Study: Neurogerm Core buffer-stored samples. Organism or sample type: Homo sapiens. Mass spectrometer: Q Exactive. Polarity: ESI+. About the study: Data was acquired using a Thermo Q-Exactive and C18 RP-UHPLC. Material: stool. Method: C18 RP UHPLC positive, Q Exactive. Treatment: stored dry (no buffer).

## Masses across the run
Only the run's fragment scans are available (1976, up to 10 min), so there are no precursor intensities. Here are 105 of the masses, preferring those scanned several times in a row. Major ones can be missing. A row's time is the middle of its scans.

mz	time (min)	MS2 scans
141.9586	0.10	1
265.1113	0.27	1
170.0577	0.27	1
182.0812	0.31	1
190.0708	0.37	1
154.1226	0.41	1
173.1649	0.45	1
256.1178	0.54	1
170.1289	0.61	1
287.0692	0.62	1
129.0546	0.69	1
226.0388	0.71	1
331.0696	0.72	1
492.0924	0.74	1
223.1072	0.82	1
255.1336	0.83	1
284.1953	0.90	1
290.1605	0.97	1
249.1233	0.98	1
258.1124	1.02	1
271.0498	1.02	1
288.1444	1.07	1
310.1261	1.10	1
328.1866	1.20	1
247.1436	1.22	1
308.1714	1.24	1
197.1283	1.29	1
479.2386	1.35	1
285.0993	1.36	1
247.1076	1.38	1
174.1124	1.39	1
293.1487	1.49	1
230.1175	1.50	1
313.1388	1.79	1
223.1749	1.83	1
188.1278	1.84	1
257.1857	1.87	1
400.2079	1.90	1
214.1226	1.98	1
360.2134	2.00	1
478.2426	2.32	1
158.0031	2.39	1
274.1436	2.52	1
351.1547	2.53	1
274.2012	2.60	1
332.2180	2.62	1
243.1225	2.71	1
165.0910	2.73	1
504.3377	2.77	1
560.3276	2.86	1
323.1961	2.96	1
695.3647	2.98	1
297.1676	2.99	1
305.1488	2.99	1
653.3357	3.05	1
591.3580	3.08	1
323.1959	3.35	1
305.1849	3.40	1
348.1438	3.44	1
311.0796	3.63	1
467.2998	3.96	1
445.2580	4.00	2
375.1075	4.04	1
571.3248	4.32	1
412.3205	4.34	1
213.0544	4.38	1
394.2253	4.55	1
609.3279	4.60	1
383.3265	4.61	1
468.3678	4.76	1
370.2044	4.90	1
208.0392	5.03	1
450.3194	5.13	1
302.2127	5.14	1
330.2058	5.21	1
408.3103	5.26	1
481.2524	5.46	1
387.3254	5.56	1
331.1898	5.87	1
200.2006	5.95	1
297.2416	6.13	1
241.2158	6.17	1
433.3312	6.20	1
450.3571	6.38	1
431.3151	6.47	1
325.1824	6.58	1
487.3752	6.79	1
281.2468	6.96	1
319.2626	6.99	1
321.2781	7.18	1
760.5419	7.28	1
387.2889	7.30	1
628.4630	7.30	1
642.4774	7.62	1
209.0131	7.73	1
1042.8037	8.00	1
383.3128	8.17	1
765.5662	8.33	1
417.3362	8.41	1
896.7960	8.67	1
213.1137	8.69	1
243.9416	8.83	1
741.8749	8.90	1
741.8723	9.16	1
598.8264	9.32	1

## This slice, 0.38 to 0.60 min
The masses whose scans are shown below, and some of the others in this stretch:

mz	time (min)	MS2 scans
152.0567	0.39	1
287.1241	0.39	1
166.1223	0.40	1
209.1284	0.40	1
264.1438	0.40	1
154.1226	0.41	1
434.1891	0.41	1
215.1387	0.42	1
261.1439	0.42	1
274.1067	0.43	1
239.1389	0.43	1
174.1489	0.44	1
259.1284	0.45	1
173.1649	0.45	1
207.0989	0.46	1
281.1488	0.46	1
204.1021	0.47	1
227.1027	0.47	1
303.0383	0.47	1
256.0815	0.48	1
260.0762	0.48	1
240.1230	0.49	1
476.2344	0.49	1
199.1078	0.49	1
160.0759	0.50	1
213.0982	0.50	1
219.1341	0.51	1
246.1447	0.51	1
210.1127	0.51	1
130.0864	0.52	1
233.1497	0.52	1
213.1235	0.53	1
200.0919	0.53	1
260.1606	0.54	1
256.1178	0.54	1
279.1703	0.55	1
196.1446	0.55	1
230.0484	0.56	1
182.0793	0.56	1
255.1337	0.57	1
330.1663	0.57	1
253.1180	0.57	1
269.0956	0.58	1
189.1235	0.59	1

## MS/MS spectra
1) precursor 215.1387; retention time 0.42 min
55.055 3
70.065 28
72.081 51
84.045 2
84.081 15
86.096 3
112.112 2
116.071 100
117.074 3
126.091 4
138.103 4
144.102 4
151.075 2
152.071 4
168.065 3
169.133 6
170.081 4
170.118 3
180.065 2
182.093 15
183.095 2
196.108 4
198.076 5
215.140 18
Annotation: [M+H]+ of C10H18N2O3. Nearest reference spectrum Valylproline, CC(C)C(N)C(=O)N1CCCC1C(=O)O; the fit is partial, so an isomer is as likely.
Annotated peaks:
- 55.055 = C4H7+ (loss of C6H12N2O3)
- 70.065 = C4H8N+ (loss of C6H11NO3)
- 72.081 = C4H10N+ (loss of C6H9NO3)
- 84.045 = C4H6NO+ (loss of C6H13NO2)
- 84.081 = C5H10N+ (loss of C5H9NO3)
- 86.096 = C5H12N+ (loss of C5H7NO3)
- 116.071 = C5H10NO2+ (loss of C5H9NO)
- 152.071 = C8H10NO2+
- 170.081 = C8H12NO3+ (loss of C2H7N)
- 215.140 = precursor

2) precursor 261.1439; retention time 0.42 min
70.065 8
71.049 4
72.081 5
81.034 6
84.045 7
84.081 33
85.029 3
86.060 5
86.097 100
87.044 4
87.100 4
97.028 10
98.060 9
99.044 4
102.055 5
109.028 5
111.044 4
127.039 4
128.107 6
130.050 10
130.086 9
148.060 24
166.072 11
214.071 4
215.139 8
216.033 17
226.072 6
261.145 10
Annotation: Tentative: Leu-Glu (C11H20N2O5, [M+H]+), CC(C)CC(N)C(=O)NC(CCC(=O)O)C(=O)O, or a close isomer.
Annotated peaks:
- 70.065 = C4H8N+ (loss of C7H13NO5)
- 72.081 = C4H10N+ (loss of C7H11NO5)
- 84.045 = C4H6NO+ (loss of C7H15NO4)
- 84.081 = C5H10N+ (loss of C6H11NO5)
- 85.029 = C4H5O2+ (loss of C7H16N2O3)
- 86.097 = C5H12N+ (loss of C6H9NO5)
- 102.055 = C4H8NO2+ (loss of C7H13NO3)
- 130.050 = C5H8NO3+ (loss of C6H13NO2)
- 130.086 = C6H12NO2+ (loss of C5H9NO3)
- 148.060 = C5H10NO4+ (loss of C6H11NO)
- 215.139 = C10H19N2O3+ (loss of CH2O2)
- 261.145 = precursor

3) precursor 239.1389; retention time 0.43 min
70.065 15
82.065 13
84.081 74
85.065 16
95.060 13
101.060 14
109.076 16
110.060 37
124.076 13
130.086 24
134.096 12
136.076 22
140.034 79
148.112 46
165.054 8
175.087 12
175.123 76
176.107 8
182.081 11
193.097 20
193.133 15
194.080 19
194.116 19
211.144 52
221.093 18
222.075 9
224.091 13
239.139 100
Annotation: Tentative composition C12H19N2O3+.
Annotated peaks:
- 70.065 = C4H8N+ (loss of C8H11NO3)
- 82.065 = C5H8N+ (loss of C7H11NO3)
- 84.081 = C5H10N+ (loss of C7H9NO3)
- 85.065 = C5H9O+ (loss of C7H10N2O2)
- 95.060 = C5H7N2+ (loss of C7H12O3)
- 101.060 = C5H9O2+ (loss of C7H10N2O)
- 109.076 = C6H9N2+ (loss of C6H10O3)
- 110.060 = C6H8NO+ (loss of C6H11NO2)
- 124.076 = C7H10NO+ (loss of C5H9NO2)
- 130.086 = C6H12NO2+ (loss of C6H7NO)
- 134.096 = C9H12N+ (loss of C3H7NO3)
- 136.076 = C8H10NO+ (loss of C4H9NO2)
- 140.034 = C6H6NO3+ (loss of C6H13N)
- 148.112 = C10H14N+ (loss of C2H5NO3)
- 165.054 = C9H9O3+ (loss of C3H10N2)
- 175.087 = C10H11N2O+
- 175.123 = C11H15N2+ (loss of CH2O2 + H2O)
- 176.107 = C11H14NO+ (loss of CH5NO2)
- 182.081 = C9H12NO3+ (loss of C3H7N)
- 193.097 = C10H13N2O2+ (loss of C2H6O)
- 193.133 = C11H17N2O+ (loss of CH2O2)
- 194.080 = C10H12NO3+ (loss of C2H7N)
- 211.144 = C11H19N2O2+ (loss of CO)
- 239.139 = precursor

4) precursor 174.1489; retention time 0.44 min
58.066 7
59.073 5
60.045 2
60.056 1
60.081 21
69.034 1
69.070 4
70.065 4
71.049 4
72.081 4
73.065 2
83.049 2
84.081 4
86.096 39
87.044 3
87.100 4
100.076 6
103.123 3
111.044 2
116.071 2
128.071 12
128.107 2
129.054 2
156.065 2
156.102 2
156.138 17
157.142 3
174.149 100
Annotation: Composition C9H20NO2+; not identified further.
Annotated peaks:
- 58.066 = C3H8N+ (loss of C6H12O2)
- 60.045 = C2H6NO+ (loss of C7H14O)
- 60.081 = C3H10N+ (loss of C6H10O2)
- 69.070 = C5H9+ (loss of C4H11NO2)
- 70.065 = C4H8N+ (loss of C5H12O2)
- 71.049 = C4H7O+ (loss of C5H13NO)
- 72.081 = C4H10N+ (loss of C5H10O2)
- 73.065 = C4H9O+ (loss of C5H11NO)
- 83.049 = C5H7O+
- 84.081 = C5H10N+ (loss of C4H10O2)
- 86.096 = C5H12N+ (loss of C4H8O2)
- 87.044 = C4H7O2+ (loss of C5H13N)
- 100.076 = C5H10NO+ (loss of C4H10O)
- 116.071 = C5H10NO2+ (loss of C4H10)
- 128.107 = C7H14NO+ (loss of C2H6O)
- 156.138 = C9H18NO+ (loss of H2O)
- 174.149 = precursor

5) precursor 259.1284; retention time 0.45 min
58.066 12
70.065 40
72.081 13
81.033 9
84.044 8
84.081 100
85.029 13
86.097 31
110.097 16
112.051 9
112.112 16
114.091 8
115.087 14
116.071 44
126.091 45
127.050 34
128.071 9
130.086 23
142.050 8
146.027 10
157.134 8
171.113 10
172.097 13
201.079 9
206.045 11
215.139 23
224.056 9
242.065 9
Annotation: C11H19N2O5+; most likely C11H18N2O5 as [M+H]+. No structure assigned. Class: Carboxylic acids and derivatives.
Annotated peaks:
- 58.066 = C3H8N+
- 70.065 = C4H8N+ (loss of C7H11NO5)
- 72.081 = C4H10N+ (loss of C7H9NO5)
- 81.033 = C5H5O+ (loss of C6H14N2O4)
- 84.044 = C4H6NO+ (loss of C7H13NO4)
- 84.081 = C5H10N+ (loss of C6H9NO5)
- 85.029 = C4H5O2+ (loss of C7H14N2O3)
- 86.097 = C5H12N+ (loss of C6H7NO5)
- 110.097 = C7H12N+ (loss of C4H7NO5)
- 112.112 = C7H14N+ (loss of C4H5NO5)
- 114.091 = C6H12NO+ (loss of C5H7NO4)
- 115.087 = C5H11N2O+ (loss of C6H8O4)
- 116.071 = C5H10NO2+ (loss of C6H9NO3)
- 126.091 = C7H12NO+ (loss of C4H7NO4)
- 127.050 = C5H7N2O2+ (loss of C6H12O3)
- 128.071 = C6H10NO2+ (loss of C5H9NO3)
- 130.086 = C6H12NO2+ (loss of C5H7NO3)
- 142.050 = C6H8NO3+ (loss of C5H11NO2)
- 157.134 = C8H17N2O+ (loss of C3H2O4)
- 171.113 = C8H15N2O2+ (loss of C3H4O3)
- 172.097 = C8H14NO3+ (loss of C3H5NO2)
- 215.139 = C10H19N2O3+ (loss of CO2)

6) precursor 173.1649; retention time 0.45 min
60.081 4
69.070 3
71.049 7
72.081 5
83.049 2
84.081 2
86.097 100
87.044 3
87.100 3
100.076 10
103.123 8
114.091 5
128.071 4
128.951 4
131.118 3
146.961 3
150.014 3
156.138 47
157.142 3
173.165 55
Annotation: C9H21N2O+; most likely C9H20N2O as [M+H]+. No structure assigned.
Annotated peaks:
- 60.081 = C3H10N+ (loss of C6H11NO)
- 71.049 = C4H7O+ (loss of C5H14N2)
- 72.081 = C4H10N+ (loss of C5H11NO)
- 86.097 = C5H12N+ (loss of C4H9NO)
- 100.076 = C5H10NO+ (loss of C4H11N)
- 103.123 = C5H15N2+ (loss of C4H6O)
- 114.091 = C6H12NO+ (loss of C3H9N)
- 156.138 = C9H18NO+ (loss of NH3)
- 173.165 = precursor

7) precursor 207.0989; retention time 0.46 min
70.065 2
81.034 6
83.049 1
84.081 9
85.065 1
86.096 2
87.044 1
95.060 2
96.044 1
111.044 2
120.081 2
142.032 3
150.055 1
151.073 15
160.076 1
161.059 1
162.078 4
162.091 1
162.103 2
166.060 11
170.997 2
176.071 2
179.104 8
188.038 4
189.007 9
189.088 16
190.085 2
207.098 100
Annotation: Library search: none. No formula scored well. Mass differences fit H2O to 189.088, CO to 179.104, CH3NO to 162.078. Low-mass fragments fit 111.044 C6H7O2+, 87.044 C4H7O2+, 86.096 C5H12N+, 85.065 C5H9O+, 84.081 C5H10N+, 83.049 C5H7O+, 81.034 C5H5O+, 70.065 C4H8N+. Commonly read as 84.081 (lysine or pipecolate immonium), though other structures fit.

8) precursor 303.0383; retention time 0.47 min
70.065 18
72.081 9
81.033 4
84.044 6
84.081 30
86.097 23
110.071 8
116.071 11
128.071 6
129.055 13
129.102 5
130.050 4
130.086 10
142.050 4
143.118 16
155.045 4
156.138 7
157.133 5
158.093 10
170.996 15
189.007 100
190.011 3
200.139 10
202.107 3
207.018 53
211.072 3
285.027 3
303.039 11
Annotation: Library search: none. No formula scored well. Mass differences fit C5H8O4 to 170.996. Low-mass fragments fit 129.055 C6H9O3+, 116.071 C5H10NO2+, 86.097 C5H12N+, 84.081 C5H10N+, 84.044 C4H6NO+, 72.081 C4H10N+, 70.065 C4H8N+. Commonly read as 86.097 (leucine or isoleucine immonium), 84.081 (lysine or pipecolate immonium), 70.065 (proline immonium), though other structures fit.

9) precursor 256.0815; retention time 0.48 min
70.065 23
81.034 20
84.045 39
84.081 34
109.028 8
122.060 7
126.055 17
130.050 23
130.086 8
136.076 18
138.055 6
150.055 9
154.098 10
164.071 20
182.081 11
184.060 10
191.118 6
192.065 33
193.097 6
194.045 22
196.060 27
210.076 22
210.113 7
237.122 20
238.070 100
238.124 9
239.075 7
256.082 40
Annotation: Composition C11H14NO6+; not identified further.
Annotated peaks:
- 70.065 = C4H8N+ (loss of C7H6O6)
- 81.034 = C5H5O+ (loss of C6H9NO5)
- 84.045 = C4H6NO+ (loss of C7H8O5)
- 84.081 = C5H10N+ (loss of C6H4O6)
- 109.028 = C6H5O2+ (loss of C5H9NO4)
- 122.060 = C7H8NO+ (loss of C4H6O5)
- 126.055 = C6H8NO2+ (loss of C5H6O4)
- 130.050 = C5H8NO3+ (loss of C6H6O3)
- 136.076 = C8H10NO+ (loss of C3H4O5)
- 138.055 = C7H8NO2+ (loss of C4H6O4)
- 150.055 = C8H8NO2+ (loss of C3H6O4)
- 164.071 = C9H10NO2+ (loss of C2H4O4)
- 182.081 = C9H12NO3+ (loss of C2H2O3)
- 184.060 = C8H10NO4+ (loss of C3H4O2)
- 192.065 = C10H10NO3+ (loss of CH2O2 + H2O)
- 194.045 = C9H8NO4+ (loss of C2H6O2)
- 196.060 = C9H10NO4+ (loss of C2H4O2)
- 210.076 = C10H12NO4+ (loss of CH2O2)
- 238.070 = C11H12NO5+ (loss of H2O)
- 256.082 = precursor

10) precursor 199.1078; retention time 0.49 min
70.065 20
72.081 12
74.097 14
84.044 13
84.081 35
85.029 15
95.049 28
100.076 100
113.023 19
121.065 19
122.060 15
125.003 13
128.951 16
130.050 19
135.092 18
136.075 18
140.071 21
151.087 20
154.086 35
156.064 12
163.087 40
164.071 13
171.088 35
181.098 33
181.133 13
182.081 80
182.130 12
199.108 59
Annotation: Composition C9H15N2O3+; not identified further.
Annotated peaks:
- 70.065 = C4H8N+ (loss of C5H7NO3)
- 72.081 = C4H10N+ (loss of C5H5NO3)
- 74.097 = C4H12N+ (loss of C5H3NO3)
- 84.044 = C4H6NO+ (loss of C5H9NO2)
- 84.081 = C5H10N+ (loss of C4H5NO3)
- 85.029 = C4H5O2+ (loss of C5H10N2O)
- 95.049 = C6H7O+ (loss of C3H8N2O2)
- 100.076 = C5H10NO+ (loss of C4H5NO2)
- 113.023 = C5H5O3+ (loss of C4H10N2)
- 121.065 = C8H9O+ (loss of CH6N2O2)
- 122.060 = C7H8NO+ (loss of C2H7NO2)
- 130.050 = C5H8NO3+ (loss of C4H7N)
- 135.092 = C8H11N2+ (loss of CH2O2 + H2O)
- 136.075 = C8H10NO+ (loss of CH5NO2)
- 140.071 = C7H10NO2+ (loss of C2H5NO)
- 151.087 = C8H11N2O+ (loss of CH4O2)
- 154.086 = C8H12NO2+ (loss of CH3NO)
- 163.087 = C9H11N2O+ (loss of 2 H2O)
- 164.071 = C9H10NO2+ (loss of H2O + NH3)
- 181.098 = C9H13N2O2+ (loss of H2O)
- 182.081 = C9H12NO3+ (loss of NH3)
- 199.108 = precursor

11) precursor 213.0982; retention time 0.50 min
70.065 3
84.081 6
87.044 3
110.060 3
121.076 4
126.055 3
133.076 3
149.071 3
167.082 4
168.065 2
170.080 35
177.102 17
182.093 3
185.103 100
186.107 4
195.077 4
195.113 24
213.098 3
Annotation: C8H13N4O3+; most likely C8H12N4O3 as [M+H]+. No structure assigned.
Annotated peaks:
- 84.081 = C5H10N+ (loss of C3H3N3O3)
- 170.080 = C6H10N4O2+•
- 185.103 = C7H13N4O2+ (loss of CO)
- 213.098 = precursor
Candidates for C8H12N4O3 [M+H]+, with the chance of each:
- CN(C=O)c1c(N)n(C)c(=O)n(C)c1=O 0.42
- COc1nc(N)nc(OC)c1N(C)C=O (in silico) 0.03
- not listed 0.55

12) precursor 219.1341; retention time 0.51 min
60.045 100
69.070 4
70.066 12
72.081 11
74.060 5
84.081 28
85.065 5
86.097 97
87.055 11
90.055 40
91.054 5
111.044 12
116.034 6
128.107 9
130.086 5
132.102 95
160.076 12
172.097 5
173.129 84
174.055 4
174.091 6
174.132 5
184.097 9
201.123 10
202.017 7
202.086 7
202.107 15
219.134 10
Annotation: C9H18N2O4, [M+H]+: Serylleucine or an isomer (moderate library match). CC(C)CC(NC(=O)C(N)CO)C(=O)O Could also be Ser-Ile (CCC(C)C(NC(=O)C(N)CO)C(=O)O).
Annotated peaks:
- 60.045 = C2H6NO+ (loss of C7H13NO3)
- 70.066 = C4H8N+ (loss of C5H11NO4)
- 72.081 = C4H10N+ (loss of C5H9NO4)
- 86.097 = C5H12N+ (loss of C4H7NO4)
- 87.055 = C3H7N2O+ (loss of C6H12O3)
- 90.055 = C3H8NO2+ (loss of C6H11NO2)
- 128.107 = C7H14NO+ (loss of C2H5NO3)
- 132.102 = C6H14NO2+ (loss of C3H5NO2)
- 172.097 = C8H14NO3+ (loss of CH5NO)
- 173.129 = C8H17N2O2+ (loss of CH2O2)
- 184.097 = C9H14NO3+ (loss of H2O + NH3)
- 201.123 = C9H17N2O3+ (loss of H2O)
- 202.107 = C9H16NO4+ (loss of NH3)
- 219.134 = precursor

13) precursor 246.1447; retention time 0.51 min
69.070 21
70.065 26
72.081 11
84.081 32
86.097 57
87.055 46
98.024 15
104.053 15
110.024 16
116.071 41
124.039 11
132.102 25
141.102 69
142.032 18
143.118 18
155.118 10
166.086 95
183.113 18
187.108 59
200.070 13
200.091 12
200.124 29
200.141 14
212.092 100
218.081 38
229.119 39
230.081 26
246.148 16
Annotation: C10H20N3O4+; most likely C10H19N3O4 as [M+H]+. No structure assigned.
Annotated peaks:
- 69.070 = C5H9+ (loss of C5H11N3O4)
- 70.065 = C4H8N+ (loss of C6H12N2O4)
- 72.081 = C4H10N+ (loss of C6H10N2O4)
- 84.081 = C5H10N+ (loss of C5H10N2O4)
- 86.097 = C5H12N+ (loss of C5H8N2O4)
- 87.055 = C3H7N2O+ (loss of C7H13NO3)
- 98.024 = C4H4NO2+ (loss of C6H16N2O2)
- 110.024 = C5H4NO2+
- 116.071 = C5H10NO2+ (loss of C5H10N2O2)
- 124.039 = C6H6NO2+
- 132.102 = C6H14NO2+ (loss of C4H6N2O2)
- 141.102 = C7H13N2O+ (loss of C3H7NO3)
- 143.118 = C7H15N2O+ (loss of C3H5NO3)
- 155.118 = C8H15N2O+ (loss of C2H5NO3)
- 166.086 = C9H12NO2+
- 183.113 = C9H15N2O2+ (loss of CH5NO2)
- 187.108 = C8H15N2O3+ (loss of C2H5NO)
- 200.091 = C9H14NO4+ (loss of CH6N2)
- 229.119 = C10H17N2O4+ (loss of NH3)
- 246.148 = precursor
Candidates for C10H19N3O4 [M+H]+, with the chance of each:
- Asparaginyl-Isoleucine, CCC(C)C(NC(=O)C(N)CC(N)=O)C(=O)O 0.18
- Asn-Leu, CC(C)CC(NC(=O)C(N)CC(N)=O)C(=O)O 0.04
- not listed 0.78

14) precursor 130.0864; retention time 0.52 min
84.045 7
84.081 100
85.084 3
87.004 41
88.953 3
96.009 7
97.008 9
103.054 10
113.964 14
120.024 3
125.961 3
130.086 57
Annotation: C6H12NO2+; most likely C6H11NO2 as [M+H]+. No structure assigned.
Annotated peaks:
- 84.045 = C4H6NO+ (loss of C2H6O)
- 84.081 = C5H10N+ (loss of CH2O2)
- 130.086 = precursor
Candidates for C6H11NO2 [M+H]+, with the chance of each:
- Pipecolic acid, O=C(O)C1CCCCN1 0.16
- N-Methyl-L-proline, CN1CCCC1C(=O)O 0.04
- 4-Methyl-2-pyroolidine carboxylic acid, CC1CNC(C(=O)O)C1 0.04
- not listed 0.76

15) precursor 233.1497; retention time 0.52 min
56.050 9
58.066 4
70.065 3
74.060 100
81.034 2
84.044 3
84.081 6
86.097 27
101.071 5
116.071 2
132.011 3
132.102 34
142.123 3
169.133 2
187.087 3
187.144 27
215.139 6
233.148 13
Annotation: C10H21N2O4+; most likely C10H20N2O4 as [M+H]+. No structure assigned.
Annotated peaks:
- 56.050 = C3H6N+ (loss of C7H15NO4)
- 74.060 = C3H8NO+ (loss of C7H13NO3)
- 84.081 = C5H10N+ (loss of C5H11NO4)
- 86.097 = C5H12N+ (loss of C5H9NO4)
- 101.071 = C4H9N2O+ (loss of C6H12O3)
- 132.102 = C6H14NO2+ (loss of C4H7NO2)
- 187.144 = C9H19N2O2+ (loss of CH2O2)
- 215.139 = C10H19N2O3+ (loss of H2O)
- 233.148 = precursor

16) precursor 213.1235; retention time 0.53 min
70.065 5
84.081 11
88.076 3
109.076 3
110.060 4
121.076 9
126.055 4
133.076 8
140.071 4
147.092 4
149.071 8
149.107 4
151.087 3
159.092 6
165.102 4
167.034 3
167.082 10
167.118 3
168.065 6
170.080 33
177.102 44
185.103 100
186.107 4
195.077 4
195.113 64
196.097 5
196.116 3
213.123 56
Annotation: C10H17N2O3+; most likely C10H16N2O3 as [M+H]+. No structure assigned.

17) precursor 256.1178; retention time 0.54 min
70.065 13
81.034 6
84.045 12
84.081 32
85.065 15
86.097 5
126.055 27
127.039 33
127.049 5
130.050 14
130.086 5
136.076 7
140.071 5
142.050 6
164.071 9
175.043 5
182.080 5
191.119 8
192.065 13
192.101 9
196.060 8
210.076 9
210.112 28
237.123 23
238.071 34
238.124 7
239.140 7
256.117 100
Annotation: Tentative composition C12H18NO5+.
Annotated peaks:
- 70.065 = C4H8N+ (loss of C8H10O5)
- 81.034 = C5H5O+ (loss of C7H13NO4)
- 84.045 = C4H6NO+ (loss of C8H12O4)
- 84.081 = C5H10N+ (loss of C7H8O5)
- 85.065 = C5H9O+ (loss of C7H9NO4)
- 86.097 = C5H12N+ (loss of C7H6O5)
- 126.055 = C6H8NO2+ (loss of C6H10O3)
- 127.039 = C6H7O3+ (loss of C6H11NO2)
- 130.050 = C5H8NO3+ (loss of C7H10O2)
- 130.086 = C6H12NO2+ (loss of C6H6O3)
- 136.076 = C8H10NO+ (loss of C4H8O4)
- 140.071 = C7H10NO2+ (loss of C5H8O3)
- 142.050 = C6H8NO3+ (loss of C6H10O2)
- 164.071 = C9H10NO2+ (loss of C3H8O3)
- 182.080 = C9H12NO3+ (loss of C3H6O2)
- 192.065 = C10H10NO3+
- 196.060 = C9H10NO4+ (loss of C3H8O)
- 210.076 = C10H12NO4+ (loss of C2H6O)
- 210.112 = C11H16NO3+ (loss of CH2O2)
- 256.117 = precursor

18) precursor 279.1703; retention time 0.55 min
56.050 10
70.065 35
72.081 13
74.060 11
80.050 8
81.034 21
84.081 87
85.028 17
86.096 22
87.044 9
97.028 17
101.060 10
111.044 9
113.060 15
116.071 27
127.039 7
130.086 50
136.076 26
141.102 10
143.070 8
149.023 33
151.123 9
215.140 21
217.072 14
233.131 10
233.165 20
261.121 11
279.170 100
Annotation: C15H23N2O3+; most likely C15H22N2O3 as [M+H]+. No structure assigned.
Annotated peaks:
- 56.050 = C3H6N+
- 70.065 = C4H8N+
- 72.081 = C4H10N+
- 74.060 = C3H8NO+
- 80.050 = C5H6N+ (loss of C10H17NO3)
- 81.034 = C5H5O+ (loss of C10H18N2O2)
- 84.081 = C5H10N+ (loss of C10H13NO3)
- 85.028 = C4H5O2+ (loss of C11H18N2O)
- 86.096 = C5H12N+ (loss of C10H11NO3)
- 87.044 = C4H7O2+ (loss of C11H16N2O)
- 97.028 = C5H5O2+ (loss of C10H18N2O)
- 101.060 = C5H9O2+ (loss of C10H14N2O)
- 111.044 = C6H7O2+ (loss of C9H16N2O)
- 113.060 = C6H9O2+ (loss of C9H14N2O)
- 116.071 = C5H10NO2+ (loss of C10H13NO)
- 127.039 = C6H7O3+ (loss of C9H16N2)
- 130.086 = C6H12NO2+ (loss of C9H11NO)
- 136.076 = C8H10NO+ (loss of C7H13NO2)
- 141.102 = C7H13N2O+ (loss of C8H10O2)
- 143.070 = C7H11O3+ (loss of C8H12N2)
- 149.023 = C8H5O3+ (loss of C7H18N2)
- 151.123 = C9H15N2+ (loss of C6H8O3)
- 215.140 = C10H19N2O3+ (loss of C5H4)
- 233.165 = C14H21N2O+ (loss of CH2O2)
- 279.170 = precursor

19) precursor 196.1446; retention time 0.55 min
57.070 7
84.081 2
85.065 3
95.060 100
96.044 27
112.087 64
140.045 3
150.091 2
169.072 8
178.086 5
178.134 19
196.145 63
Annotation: C10H18N3O+; most likely C10H17N3O as [M+H]+. No structure assigned.
Annotated peaks:
- 57.070 = C4H9+ (loss of C6H9N3O)
- 95.060 = C5H7N2+ (loss of C5H11NO)
- 96.044 = C5H6NO+ (loss of C5H12N2)
- 112.087 = C5H10N3+ (loss of C5H8O)
- 178.134 = C10H16N3+ (loss of H2O)
- 196.145 = precursor

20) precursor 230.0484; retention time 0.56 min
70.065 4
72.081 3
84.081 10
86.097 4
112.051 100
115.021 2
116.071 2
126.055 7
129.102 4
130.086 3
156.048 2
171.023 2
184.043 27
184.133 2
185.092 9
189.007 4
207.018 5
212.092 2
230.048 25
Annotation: Tentative composition C9H12NO4S+. The call may need more than this one scan.

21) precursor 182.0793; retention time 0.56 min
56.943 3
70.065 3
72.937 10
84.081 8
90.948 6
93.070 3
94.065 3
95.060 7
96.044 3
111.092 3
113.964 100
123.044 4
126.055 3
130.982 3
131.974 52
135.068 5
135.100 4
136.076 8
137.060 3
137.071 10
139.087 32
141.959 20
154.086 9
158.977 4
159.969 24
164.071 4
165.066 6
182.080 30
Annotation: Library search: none. No formula scored well. Low-mass fragments fit 137.071 C7H9N2O+, 84.081 C5H10N+.

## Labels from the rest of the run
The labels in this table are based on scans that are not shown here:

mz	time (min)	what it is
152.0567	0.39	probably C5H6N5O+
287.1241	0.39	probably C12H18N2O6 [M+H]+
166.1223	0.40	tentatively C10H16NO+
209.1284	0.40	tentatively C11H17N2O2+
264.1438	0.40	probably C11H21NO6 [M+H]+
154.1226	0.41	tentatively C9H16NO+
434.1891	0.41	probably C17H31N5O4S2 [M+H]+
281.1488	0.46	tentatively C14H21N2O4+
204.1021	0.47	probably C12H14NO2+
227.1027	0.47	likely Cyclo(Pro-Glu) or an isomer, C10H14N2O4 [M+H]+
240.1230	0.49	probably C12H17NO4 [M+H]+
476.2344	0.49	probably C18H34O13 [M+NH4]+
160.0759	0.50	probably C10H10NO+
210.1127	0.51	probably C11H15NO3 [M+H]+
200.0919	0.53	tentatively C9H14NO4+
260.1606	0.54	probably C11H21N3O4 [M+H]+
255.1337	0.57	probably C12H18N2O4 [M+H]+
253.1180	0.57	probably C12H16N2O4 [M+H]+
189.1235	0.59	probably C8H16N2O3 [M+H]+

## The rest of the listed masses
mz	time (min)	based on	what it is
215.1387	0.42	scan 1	tentatively Valylproline or an isomer, C10H18N2O3 [M+H]+
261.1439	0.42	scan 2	tentatively Leu-Glu or an isomer, C11H20N2O5 [M+H]+
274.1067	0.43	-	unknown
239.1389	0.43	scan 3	tentatively C12H19N2O3+
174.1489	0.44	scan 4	C9H20NO2+
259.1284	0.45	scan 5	probably C11H18N2O5 [M+H]+
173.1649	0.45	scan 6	probably C9H20N2O [M+H]+
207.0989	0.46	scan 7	unknown
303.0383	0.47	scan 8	unknown
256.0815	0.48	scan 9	C11H14NO6+
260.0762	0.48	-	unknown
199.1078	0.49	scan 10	C9H15N2O3+
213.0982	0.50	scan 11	probably C8H12N4O3 [M+H]+
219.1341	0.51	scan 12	tentatively Serylleucine or an isomer, C9H18N2O4 [M+H]+
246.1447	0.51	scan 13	probably C10H19N3O4 [M+H]+
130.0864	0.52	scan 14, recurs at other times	probably C6H11NO2 [M+H]+ (perhaps background, or a peak's tail)
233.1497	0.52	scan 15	probably C10H20N2O4 [M+H]+
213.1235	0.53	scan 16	probably C10H16N2O3 [M+H]+
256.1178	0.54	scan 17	tentatively C12H18NO5+
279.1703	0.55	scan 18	probably C15H22N2O3 [M+H]+
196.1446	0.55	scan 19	probably C10H17N3O [M+H]+
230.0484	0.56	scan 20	tentatively C9H12NO4S+
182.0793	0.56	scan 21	unknown
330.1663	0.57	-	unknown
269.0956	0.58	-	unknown